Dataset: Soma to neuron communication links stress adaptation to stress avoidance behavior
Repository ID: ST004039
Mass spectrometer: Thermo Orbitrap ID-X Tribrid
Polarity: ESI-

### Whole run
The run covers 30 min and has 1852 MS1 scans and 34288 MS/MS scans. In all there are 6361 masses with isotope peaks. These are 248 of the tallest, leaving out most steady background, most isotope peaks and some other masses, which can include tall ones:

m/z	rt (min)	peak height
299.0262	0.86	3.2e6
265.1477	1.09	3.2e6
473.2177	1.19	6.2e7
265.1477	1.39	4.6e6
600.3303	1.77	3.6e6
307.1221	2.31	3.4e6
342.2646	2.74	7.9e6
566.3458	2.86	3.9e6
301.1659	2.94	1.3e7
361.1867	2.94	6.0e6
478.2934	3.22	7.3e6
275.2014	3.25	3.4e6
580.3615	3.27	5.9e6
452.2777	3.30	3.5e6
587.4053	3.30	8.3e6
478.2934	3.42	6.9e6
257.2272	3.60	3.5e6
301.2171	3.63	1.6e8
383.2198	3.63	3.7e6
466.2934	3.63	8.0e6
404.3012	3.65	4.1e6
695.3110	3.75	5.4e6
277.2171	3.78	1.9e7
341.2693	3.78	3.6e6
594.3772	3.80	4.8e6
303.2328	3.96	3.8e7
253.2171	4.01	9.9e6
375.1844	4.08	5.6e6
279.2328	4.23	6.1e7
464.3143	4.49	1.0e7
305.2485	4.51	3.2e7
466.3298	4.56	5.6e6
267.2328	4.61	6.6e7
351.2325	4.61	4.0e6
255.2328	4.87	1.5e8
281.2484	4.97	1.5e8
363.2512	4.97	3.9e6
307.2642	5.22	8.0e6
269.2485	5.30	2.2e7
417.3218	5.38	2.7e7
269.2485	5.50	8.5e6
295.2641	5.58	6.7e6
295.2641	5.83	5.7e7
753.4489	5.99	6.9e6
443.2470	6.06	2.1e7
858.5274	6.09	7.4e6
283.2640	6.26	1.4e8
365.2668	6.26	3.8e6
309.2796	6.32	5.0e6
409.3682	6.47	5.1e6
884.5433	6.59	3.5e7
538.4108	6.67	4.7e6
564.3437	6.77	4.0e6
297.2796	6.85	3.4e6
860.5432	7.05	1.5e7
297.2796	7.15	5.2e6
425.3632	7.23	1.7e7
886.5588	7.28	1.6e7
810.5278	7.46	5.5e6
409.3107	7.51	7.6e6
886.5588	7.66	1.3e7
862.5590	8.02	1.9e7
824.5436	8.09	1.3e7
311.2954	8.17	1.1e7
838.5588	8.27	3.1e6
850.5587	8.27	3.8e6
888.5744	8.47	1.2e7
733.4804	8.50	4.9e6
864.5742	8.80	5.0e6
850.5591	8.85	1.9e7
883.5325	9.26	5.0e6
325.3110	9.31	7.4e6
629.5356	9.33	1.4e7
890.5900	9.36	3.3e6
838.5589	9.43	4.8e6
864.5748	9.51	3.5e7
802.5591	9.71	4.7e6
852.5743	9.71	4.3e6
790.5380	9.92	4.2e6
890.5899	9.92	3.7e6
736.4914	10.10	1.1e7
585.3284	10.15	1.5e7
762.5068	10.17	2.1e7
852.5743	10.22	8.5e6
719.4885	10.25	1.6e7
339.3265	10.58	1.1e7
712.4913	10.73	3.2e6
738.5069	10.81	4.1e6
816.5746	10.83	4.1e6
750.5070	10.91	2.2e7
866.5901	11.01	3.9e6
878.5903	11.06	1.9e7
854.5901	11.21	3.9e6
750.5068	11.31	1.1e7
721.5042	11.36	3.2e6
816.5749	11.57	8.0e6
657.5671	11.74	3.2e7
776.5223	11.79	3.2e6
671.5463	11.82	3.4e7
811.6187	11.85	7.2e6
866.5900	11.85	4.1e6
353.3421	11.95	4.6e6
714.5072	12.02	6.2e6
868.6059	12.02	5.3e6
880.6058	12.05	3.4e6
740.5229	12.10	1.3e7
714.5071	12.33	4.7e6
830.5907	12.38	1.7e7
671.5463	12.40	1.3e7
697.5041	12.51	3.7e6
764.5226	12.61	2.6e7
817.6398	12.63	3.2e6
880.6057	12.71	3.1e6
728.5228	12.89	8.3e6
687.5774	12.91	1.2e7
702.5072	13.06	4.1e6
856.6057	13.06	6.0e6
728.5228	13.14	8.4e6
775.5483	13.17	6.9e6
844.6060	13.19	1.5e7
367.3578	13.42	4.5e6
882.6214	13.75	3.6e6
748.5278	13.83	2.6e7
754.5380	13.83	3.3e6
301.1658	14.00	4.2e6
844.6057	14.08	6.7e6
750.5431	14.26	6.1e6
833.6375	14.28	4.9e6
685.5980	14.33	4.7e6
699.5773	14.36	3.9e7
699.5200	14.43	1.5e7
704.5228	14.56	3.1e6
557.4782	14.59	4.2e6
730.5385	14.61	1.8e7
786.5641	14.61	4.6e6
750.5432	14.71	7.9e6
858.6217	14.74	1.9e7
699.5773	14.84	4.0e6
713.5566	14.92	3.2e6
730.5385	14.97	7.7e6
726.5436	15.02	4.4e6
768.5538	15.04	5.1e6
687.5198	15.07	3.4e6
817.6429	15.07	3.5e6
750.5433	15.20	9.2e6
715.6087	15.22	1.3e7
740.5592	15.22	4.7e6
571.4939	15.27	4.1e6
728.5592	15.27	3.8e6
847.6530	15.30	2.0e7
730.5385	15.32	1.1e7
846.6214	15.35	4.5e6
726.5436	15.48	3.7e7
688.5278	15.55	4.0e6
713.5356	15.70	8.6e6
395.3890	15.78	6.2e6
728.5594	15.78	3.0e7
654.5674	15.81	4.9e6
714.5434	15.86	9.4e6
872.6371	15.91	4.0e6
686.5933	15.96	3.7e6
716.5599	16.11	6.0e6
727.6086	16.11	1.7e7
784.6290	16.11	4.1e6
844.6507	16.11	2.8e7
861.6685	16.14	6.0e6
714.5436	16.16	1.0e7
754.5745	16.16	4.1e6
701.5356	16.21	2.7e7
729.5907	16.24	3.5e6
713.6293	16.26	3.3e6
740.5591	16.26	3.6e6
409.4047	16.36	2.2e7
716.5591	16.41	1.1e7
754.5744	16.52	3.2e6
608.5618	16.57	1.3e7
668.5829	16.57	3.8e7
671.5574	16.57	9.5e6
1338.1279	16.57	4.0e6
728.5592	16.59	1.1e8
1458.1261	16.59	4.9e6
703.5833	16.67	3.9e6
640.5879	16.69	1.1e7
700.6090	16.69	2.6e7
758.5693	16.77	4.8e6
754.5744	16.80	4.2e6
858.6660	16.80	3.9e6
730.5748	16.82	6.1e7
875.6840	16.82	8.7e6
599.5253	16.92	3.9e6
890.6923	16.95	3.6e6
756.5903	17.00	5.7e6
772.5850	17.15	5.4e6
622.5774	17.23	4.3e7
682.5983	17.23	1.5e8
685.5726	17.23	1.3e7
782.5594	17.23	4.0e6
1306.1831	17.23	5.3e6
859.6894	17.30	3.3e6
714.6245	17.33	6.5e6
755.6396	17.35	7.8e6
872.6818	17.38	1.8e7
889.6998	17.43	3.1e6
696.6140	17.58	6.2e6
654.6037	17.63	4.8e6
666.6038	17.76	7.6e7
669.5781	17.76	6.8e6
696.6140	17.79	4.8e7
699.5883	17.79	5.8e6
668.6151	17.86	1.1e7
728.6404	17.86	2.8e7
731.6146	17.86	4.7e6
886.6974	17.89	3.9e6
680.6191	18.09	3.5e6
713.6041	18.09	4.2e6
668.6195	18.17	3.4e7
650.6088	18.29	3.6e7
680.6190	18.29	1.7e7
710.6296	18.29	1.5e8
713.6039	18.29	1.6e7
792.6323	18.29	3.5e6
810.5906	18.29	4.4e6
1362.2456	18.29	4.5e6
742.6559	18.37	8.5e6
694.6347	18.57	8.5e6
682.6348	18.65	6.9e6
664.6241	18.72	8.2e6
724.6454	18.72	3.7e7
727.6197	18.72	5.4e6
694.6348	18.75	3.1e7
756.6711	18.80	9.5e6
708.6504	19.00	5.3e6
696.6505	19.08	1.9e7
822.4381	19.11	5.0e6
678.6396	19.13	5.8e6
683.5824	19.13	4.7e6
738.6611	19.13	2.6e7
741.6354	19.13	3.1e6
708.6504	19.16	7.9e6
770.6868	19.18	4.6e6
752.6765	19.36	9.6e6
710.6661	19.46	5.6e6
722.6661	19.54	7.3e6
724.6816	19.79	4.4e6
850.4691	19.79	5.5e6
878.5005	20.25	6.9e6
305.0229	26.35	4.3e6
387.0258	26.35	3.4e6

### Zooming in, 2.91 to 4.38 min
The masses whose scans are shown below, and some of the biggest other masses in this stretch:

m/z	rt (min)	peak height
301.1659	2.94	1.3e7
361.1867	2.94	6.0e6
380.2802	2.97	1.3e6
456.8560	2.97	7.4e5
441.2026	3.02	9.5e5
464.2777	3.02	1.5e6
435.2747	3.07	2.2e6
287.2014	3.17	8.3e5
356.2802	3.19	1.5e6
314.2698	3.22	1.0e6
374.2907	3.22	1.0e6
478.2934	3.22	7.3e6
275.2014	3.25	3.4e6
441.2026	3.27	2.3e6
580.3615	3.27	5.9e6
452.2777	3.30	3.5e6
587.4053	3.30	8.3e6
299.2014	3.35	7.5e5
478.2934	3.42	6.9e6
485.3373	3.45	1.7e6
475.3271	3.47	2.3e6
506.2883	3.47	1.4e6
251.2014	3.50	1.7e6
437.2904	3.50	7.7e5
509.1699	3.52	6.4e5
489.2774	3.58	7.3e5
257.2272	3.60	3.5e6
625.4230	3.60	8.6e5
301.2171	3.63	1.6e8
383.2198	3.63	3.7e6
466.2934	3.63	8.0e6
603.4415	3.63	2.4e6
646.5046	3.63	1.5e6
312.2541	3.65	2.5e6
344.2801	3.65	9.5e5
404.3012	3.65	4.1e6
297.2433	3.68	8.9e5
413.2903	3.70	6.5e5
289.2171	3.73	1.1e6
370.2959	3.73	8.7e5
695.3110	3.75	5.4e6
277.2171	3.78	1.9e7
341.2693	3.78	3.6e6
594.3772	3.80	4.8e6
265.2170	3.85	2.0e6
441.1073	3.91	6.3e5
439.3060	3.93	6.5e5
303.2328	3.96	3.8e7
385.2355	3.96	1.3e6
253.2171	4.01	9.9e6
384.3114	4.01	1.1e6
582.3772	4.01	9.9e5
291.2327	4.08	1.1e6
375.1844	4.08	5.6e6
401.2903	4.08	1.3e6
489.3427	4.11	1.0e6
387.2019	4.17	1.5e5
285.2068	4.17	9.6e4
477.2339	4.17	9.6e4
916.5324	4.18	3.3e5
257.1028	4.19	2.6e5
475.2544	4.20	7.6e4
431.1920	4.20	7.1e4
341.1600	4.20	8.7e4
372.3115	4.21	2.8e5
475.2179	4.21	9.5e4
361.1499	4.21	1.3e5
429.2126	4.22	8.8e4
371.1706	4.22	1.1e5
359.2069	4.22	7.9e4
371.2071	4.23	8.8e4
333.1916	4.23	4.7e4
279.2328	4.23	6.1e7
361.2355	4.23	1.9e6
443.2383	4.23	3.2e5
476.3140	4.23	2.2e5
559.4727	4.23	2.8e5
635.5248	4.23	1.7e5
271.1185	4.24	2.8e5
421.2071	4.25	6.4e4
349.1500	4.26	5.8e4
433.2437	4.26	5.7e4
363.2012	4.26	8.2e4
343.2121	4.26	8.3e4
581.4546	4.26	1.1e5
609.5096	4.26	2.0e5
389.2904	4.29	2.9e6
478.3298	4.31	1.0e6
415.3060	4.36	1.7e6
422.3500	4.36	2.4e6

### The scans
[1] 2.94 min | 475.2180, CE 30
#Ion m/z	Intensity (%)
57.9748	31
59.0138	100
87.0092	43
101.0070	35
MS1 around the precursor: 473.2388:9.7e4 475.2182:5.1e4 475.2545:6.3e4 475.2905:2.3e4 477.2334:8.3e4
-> Tentative composition C22H35O11-. Another ion of the same compound would help confirm this. The spectrum may be mixed.
Peaks: m/z 59.0138 C2H3O2-; m/z 87.0092 C3H3O3-

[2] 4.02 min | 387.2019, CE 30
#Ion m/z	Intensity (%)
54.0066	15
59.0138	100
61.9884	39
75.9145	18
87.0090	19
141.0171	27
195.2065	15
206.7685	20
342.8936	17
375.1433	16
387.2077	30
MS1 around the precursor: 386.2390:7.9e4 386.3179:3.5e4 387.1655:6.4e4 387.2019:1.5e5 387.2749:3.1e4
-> Ion formula C19H31O8-; adduct and structure open. A better scan would help confirm this. Some main peaks are unassigned, so the spectrum may be mixed.

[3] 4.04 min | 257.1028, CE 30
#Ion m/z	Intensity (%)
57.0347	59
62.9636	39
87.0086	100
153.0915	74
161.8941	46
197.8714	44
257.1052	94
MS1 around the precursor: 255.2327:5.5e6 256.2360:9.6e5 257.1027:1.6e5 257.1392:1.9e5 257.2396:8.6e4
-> Ion formula C12H17O6-; adduct and structure open.
Peaks: m/z 57.0347 C3H5O-; m/z 87.0086 C3H3O3-; m/z 153.0915 C9H13O2-; m/z 257.1052 precursor

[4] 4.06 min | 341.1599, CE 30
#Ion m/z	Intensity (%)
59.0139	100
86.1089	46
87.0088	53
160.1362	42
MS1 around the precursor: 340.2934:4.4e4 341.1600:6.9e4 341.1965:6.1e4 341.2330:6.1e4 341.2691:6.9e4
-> Ion formula C17H25O7-; adduct and structure open.
Peaks: m/z 59.0139 C2H3O2-; m/z 87.0088 C3H3O3-

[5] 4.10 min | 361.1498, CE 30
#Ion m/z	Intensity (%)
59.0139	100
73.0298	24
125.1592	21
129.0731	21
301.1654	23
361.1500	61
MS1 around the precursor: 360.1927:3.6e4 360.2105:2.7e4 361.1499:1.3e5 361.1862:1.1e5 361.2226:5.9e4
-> Ion formula C16H25O9-; adduct and structure open.
Peaks: m/z 59.0139 C2H3O2-; m/z 73.0298 C3H5O2-; m/z 361.1500 precursor

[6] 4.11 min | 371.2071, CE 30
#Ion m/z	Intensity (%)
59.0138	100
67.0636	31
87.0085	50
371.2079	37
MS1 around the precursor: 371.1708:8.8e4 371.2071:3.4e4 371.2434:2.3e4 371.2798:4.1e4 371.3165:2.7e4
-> Ion formula C19H31O7-; adduct and structure open.
Peaks: m/z 59.0138 C2H3O2-; m/z 87.0085 C3H3O3-; m/z 371.2079 precursor

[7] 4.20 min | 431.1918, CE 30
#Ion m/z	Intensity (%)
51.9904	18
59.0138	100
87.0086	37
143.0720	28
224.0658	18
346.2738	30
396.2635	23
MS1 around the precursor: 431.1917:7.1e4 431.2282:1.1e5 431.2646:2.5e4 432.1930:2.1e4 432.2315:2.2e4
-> Tentative composition C20H31O10-. The spectrum may be mixed.
Peaks: m/z 59.0138 C2H3O2-; m/z 87.0086 C3H3O3-; m/z 143.0720 C7H11O3-

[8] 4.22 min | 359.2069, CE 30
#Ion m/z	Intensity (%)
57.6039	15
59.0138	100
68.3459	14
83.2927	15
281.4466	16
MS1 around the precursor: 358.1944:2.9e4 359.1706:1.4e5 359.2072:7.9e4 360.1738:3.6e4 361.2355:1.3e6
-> Ion formula C18H31O7-; adduct and structure open. A better scan would help confirm this. The spectrum may be mixed.
Peaks: m/z 59.0138 C2H3O2-

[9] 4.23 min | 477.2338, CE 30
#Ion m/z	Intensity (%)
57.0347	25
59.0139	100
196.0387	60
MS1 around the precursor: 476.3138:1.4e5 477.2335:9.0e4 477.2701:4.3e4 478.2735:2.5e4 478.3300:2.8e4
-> Tentative composition C22H37O11-. A better scan would help confirm this.
Peaks: m/z 57.0347 C3H5O-; m/z 59.0139 C2H3O2-

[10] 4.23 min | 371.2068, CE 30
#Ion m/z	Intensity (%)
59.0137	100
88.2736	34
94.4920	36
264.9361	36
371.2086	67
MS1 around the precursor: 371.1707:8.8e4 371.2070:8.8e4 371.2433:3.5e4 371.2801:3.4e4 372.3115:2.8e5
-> Ion formula C19H31O7-; adduct and structure open. A better scan would help confirm this. The spectrum may be mixed.

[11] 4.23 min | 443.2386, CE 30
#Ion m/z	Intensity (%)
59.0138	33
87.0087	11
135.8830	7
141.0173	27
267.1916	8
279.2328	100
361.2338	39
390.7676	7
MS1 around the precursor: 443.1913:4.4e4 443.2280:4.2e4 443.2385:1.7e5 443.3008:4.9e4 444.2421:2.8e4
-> Tentative formulas, best first: C21H35N2O8-, score 0.23. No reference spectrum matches.

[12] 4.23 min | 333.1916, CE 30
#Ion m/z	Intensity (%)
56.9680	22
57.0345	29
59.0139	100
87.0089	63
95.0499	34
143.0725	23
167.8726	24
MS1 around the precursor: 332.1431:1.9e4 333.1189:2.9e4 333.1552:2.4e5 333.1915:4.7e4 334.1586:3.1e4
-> Tentative formulas, best first: C16H29O7-, score 0.68. Under C16H29O7-: fragment formulas: 95.0499 C6H7O-, 87.0089 C3H3O3-, 59.0139 C2H3O2-, 57.0345 C3H5O-. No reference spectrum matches. The spectrum may be mixed.

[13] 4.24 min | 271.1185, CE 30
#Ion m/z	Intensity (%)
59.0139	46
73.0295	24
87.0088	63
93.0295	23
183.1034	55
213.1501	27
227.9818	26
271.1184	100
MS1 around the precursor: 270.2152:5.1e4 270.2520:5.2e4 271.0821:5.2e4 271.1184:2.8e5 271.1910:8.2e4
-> Tentative composition C13H19O6-.
Peaks: m/z 59.0139 C2H3O2-; m/z 73.0295 C3H5O2-; m/z 87.0088 C3H3O3-; m/z 183.1034 C10H15O3- loss of C3H4O3; m/z 271.1184 precursor

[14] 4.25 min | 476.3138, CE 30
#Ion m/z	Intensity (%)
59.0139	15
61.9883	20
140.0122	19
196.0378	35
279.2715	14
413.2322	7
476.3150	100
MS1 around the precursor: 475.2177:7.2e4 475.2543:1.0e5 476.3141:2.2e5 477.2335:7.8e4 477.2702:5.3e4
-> Ion formula C24H47NO6P-; adduct and structure open.
Peaks: m/z 59.0139 C2H3O2-; m/z 140.0122 C2H7NO4P-; m/z 196.0378 C5H11NO5P-; m/z 476.3150 precursor

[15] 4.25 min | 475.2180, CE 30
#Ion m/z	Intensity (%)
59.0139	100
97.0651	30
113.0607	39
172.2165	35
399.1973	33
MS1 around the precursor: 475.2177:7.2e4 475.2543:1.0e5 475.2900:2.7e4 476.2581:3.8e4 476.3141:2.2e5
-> Tentative composition C22H35O11-. A better scan would help confirm this. The spectrum may be mixed.
Peaks: m/z 59.0139 C2H3O2-; m/z 97.0651 C6H9O-; m/z 113.0607 C6H9O2-

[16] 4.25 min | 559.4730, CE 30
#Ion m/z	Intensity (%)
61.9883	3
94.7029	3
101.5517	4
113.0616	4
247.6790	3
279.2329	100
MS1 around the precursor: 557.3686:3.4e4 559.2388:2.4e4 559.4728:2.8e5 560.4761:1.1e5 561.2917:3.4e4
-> Ion formula C36H63O4-; adduct and structure open.
Peaks: m/z 113.0616 C6H9O2-; m/z 279.2329 C18H31O2-

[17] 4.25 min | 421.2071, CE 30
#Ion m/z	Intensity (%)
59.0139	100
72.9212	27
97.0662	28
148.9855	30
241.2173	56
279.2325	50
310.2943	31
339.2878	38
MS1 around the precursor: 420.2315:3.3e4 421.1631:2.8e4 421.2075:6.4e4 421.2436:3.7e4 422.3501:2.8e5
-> Tentative composition C19H33O10-. Another ion of the same compound would help confirm this. The spectrum may be mixed.
Peaks: m/z 59.0139 C2H3O2-; m/z 97.0662 C6H9O-; m/z 241.2173 C15H29O2-

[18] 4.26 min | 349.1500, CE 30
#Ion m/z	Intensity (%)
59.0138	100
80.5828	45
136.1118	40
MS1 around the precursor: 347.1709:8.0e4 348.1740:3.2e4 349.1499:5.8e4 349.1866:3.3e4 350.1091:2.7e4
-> Ion formula C15H25O9-; adduct and structure open. Another ion of the same compound would help confirm this.
Peaks: m/z 59.0138 C2H3O2-

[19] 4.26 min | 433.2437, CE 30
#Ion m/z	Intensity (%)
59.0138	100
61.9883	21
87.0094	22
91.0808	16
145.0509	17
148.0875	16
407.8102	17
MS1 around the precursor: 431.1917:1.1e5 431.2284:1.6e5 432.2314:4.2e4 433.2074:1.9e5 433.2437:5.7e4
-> Tentative composition C21H37O9-. A better scan would help confirm this. The spectrum may be mixed.
Peaks: m/z 59.0138 C2H3O2-; m/z 87.0094 C3H3O3-; m/z 145.0509 C6H9O4-

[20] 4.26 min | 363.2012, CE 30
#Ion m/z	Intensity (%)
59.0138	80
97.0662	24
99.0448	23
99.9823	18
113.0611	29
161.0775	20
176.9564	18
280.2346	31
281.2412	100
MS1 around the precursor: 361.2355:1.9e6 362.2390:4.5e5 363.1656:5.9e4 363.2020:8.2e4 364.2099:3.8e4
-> Tentative composition C17H31O8-. A better scan would help confirm this. Some main peaks are unassigned, so the spectrum may be mixed. The spectrum may be mixed.

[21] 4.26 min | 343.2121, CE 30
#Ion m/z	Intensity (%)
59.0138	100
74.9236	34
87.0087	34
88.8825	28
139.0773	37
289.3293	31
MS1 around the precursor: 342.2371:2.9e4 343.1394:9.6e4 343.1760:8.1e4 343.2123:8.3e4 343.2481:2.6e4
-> Ion formula C18H31O6-; adduct and structure open.
Peaks: m/z 59.0138 C2H3O2-; m/z 87.0087 C3H3O3-; m/z 139.0773 C8H11O2-

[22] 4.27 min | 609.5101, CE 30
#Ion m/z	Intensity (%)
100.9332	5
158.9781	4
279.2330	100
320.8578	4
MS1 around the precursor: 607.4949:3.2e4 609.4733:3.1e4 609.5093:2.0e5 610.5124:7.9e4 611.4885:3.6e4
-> Tentative composition C37H69O6-. A better scan would help confirm this.
Peaks: m/z 279.2330 C18H31O2-

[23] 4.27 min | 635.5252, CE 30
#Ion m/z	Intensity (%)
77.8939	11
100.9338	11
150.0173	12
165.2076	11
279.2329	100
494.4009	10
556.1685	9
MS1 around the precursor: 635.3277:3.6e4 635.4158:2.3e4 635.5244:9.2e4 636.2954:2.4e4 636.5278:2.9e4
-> Tentative composition C39H71O6-.
Peaks: m/z 279.2329 C18H31O2-

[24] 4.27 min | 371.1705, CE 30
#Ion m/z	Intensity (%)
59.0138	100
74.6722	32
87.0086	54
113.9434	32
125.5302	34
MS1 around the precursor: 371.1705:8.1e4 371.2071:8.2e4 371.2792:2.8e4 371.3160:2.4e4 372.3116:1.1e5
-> Ion formula C18H27O8-; adduct and structure open. The spectrum may be mixed.
Peaks: m/z 59.0138 C2H3O2-; m/z 87.0086 C3H3O3-

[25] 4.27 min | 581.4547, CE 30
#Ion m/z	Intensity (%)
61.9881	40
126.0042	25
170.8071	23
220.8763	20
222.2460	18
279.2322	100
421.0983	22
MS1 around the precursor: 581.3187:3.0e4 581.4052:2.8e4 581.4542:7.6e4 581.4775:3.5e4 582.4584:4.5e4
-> Tentative composition C36H62NaO4-. Another ion of the same compound would help confirm this. Some main peaks are unassigned, so the spectrum may be mixed. The spectrum may be mixed.

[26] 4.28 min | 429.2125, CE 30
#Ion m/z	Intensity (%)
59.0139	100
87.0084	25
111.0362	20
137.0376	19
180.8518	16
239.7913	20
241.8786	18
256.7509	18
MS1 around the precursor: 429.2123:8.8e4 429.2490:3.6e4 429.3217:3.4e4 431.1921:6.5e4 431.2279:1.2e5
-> Tentative composition C21H33O9-. A better scan would help confirm this.
Peaks: m/z 59.0139 C2H3O2-; m/z 87.0084 C3H3O3-

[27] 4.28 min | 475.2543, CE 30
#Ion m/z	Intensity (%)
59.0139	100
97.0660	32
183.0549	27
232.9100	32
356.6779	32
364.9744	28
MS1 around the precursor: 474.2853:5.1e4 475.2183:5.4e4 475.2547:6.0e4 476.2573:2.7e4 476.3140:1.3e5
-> Tentative composition C23H39O10-. A better scan would help confirm this.
Peaks: m/z 59.0139 C2H3O2-; m/z 97.0660 C6H9O-

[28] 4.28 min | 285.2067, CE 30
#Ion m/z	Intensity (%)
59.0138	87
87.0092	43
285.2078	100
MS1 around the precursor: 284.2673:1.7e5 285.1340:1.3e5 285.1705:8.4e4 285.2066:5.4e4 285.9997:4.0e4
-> Ion formula C16H29O4-; adduct and structure open.
Peaks: m/z 59.0138 C2H3O2-; m/z 87.0092 C3H3O3-; m/z 285.2078 precursor

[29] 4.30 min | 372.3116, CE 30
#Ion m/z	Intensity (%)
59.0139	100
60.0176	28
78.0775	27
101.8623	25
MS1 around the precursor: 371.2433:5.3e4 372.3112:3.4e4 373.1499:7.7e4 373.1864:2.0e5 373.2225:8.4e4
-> Ion formula C21H42NO4-; adduct and structure open.
Peaks: m/z 59.0139 C2H3O2-

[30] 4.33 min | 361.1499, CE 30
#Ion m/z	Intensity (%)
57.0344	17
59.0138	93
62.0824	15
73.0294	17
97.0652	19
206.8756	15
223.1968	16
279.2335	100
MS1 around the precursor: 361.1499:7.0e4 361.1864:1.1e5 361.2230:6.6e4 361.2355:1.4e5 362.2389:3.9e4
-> Tentative composition C16H25O9-. A better scan would help confirm this. Some main peaks are unassigned, so the spectrum may be mixed. The spectrum may be mixed.

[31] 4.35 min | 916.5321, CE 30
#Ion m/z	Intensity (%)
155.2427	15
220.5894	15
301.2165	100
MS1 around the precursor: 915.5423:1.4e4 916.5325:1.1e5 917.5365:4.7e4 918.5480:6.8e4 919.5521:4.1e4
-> Tentative composition C48H80NNaO12P-. Another ion of the same compound would help confirm this.
Peaks: m/z 301.2165 C20H29O2-

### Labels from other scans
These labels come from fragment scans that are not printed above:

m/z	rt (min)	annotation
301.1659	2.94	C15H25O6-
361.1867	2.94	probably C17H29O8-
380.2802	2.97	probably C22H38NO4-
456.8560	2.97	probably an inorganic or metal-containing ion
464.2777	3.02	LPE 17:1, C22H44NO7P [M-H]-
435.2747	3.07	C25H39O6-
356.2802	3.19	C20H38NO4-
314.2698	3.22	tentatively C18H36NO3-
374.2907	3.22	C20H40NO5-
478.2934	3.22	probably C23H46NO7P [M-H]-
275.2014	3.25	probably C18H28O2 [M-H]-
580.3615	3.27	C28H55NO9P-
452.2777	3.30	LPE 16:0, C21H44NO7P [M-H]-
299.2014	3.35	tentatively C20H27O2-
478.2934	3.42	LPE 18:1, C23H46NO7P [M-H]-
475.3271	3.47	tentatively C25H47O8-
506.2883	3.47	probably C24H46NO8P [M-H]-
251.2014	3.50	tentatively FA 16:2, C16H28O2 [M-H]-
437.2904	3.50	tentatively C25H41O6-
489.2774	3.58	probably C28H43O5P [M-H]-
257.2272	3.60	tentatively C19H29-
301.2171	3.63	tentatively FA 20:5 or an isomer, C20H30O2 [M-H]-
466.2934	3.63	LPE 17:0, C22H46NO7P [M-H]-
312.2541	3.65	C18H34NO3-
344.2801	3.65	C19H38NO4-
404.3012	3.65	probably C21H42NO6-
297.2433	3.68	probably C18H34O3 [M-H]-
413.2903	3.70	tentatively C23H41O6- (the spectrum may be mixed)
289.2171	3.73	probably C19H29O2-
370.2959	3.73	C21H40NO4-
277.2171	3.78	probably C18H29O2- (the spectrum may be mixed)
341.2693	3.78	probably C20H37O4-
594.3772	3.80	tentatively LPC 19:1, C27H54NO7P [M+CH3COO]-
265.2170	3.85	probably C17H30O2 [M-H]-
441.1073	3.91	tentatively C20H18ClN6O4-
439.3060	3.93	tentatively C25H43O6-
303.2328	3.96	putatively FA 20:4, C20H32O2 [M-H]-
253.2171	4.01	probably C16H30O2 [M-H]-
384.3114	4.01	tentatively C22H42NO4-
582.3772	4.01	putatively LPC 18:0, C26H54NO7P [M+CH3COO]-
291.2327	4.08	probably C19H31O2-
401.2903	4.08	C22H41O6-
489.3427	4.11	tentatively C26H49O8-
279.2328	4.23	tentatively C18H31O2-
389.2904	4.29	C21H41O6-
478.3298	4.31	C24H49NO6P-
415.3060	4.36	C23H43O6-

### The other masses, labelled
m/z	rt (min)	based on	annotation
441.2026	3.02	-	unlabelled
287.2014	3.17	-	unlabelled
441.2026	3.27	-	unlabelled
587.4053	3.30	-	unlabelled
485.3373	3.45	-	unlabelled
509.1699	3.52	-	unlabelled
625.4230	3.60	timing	probably [2M+Na-2H]- of the molecule that gives 301.2171 (tentatively FA 20:5 or an isomer)
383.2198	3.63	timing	probably [M-H+CH3COONa]- of the molecule that gives 301.2171 (tentatively FA 20:5 or an isomer)
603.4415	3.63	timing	probably [2M-H]- of the molecule that gives 301.2171 (tentatively FA 20:5 or an isomer)
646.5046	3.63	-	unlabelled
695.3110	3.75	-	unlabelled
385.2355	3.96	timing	probably [M-H+CH3COONa]- of the molecule that gives 303.2328 (putatively FA 20:4)
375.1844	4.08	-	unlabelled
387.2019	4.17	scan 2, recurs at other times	probably C19H31O8- (the spectrum may be mixed) (perhaps background, or a peak's tail)
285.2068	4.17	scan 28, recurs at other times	C16H29O4- (perhaps background, or a peak's tail)
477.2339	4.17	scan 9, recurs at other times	tentatively C22H37O11- (perhaps background, or a peak's tail)
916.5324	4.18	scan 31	tentatively C48H80NNaO12P-
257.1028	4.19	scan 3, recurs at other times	C12H17O6- (perhaps background, or a peak's tail)
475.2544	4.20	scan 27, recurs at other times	tentatively C23H39O10- (perhaps background, or a peak's tail)
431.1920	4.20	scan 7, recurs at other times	tentatively C20H31O10- (the spectrum may be mixed) (perhaps background, or a peak's tail)
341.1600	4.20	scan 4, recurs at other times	C17H25O7- (perhaps background, or a peak's tail)
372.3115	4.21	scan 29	C21H42NO4-
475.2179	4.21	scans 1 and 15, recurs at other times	tentatively C22H35O11- (the spectrum may be mixed) (perhaps background, or a peak's tail)
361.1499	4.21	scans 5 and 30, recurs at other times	C16H25O9- (perhaps background, or a peak's tail)
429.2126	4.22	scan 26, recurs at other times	tentatively C21H33O9- (perhaps background, or a peak's tail)
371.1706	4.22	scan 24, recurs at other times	C18H27O8- (the spectrum may be mixed) (perhaps background, or a peak's tail)
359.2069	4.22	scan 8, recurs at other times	probably C18H31O7- (the spectrum may be mixed) (perhaps background, or a peak's tail)
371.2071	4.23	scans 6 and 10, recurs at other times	C19H31O7- (perhaps background, or a peak's tail)
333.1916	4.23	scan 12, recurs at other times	unlabelled (perhaps background, or a peak's tail)
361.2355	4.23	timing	probably [M-H+CH3COONa]- of the molecule that gives 279.2328 (tentatively C18H32O2)
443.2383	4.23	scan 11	unlabelled
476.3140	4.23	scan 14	C24H47NO6P-
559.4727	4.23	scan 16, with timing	probably [2M-H]- of the molecule that gives 279.2328 (tentatively C18H32O2)
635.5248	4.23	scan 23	tentatively C39H71O6-
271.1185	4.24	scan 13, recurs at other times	tentatively C13H19O6- (perhaps background, or a peak's tail)
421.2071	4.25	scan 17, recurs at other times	tentatively C19H33O10- (the spectrum may be mixed) (perhaps background, or a peak's tail)
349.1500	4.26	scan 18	probably C15H25O9-
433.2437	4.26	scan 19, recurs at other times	tentatively C21H37O9- (the spectrum may be mixed) (perhaps background, or a peak's tail)
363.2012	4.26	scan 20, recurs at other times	tentatively C17H31O8- (the spectrum may be mixed) (perhaps background, or a peak's tail)
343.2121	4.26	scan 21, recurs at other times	C18H31O6- (perhaps background, or a peak's tail)
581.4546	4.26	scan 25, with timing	probably [2M+Na-2H]- of the molecule that gives 279.2328 (tentatively C18H32O2)
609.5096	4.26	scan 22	tentatively C37H69O6-
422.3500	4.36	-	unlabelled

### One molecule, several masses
- At 3.63 min, 4 masses probably come from one molecule, tentatively FA 20:5 or an isomer (C20H30O2): 301.2171 [M-H]-, 383.2198 [M-H+CH3COONa]-, 603.4415 [2M-H]- and 625.4230 [2M+Na-2H]-.
- At 3.96 min, 2 masses probably come from one molecule, putatively FA 20:4 (C20H32O2): 303.2328 [M-H]- and 385.2355 [M-H+CH3COONa]-.
- At 4.23 min, 4 masses probably come from one molecule, C18H32O2: 279.2328 [M-H]-, 361.2355 [M-H+CH3COONa]-, 559.4727 [2M-H]- and 581.4546 [2M+Na-2H]-.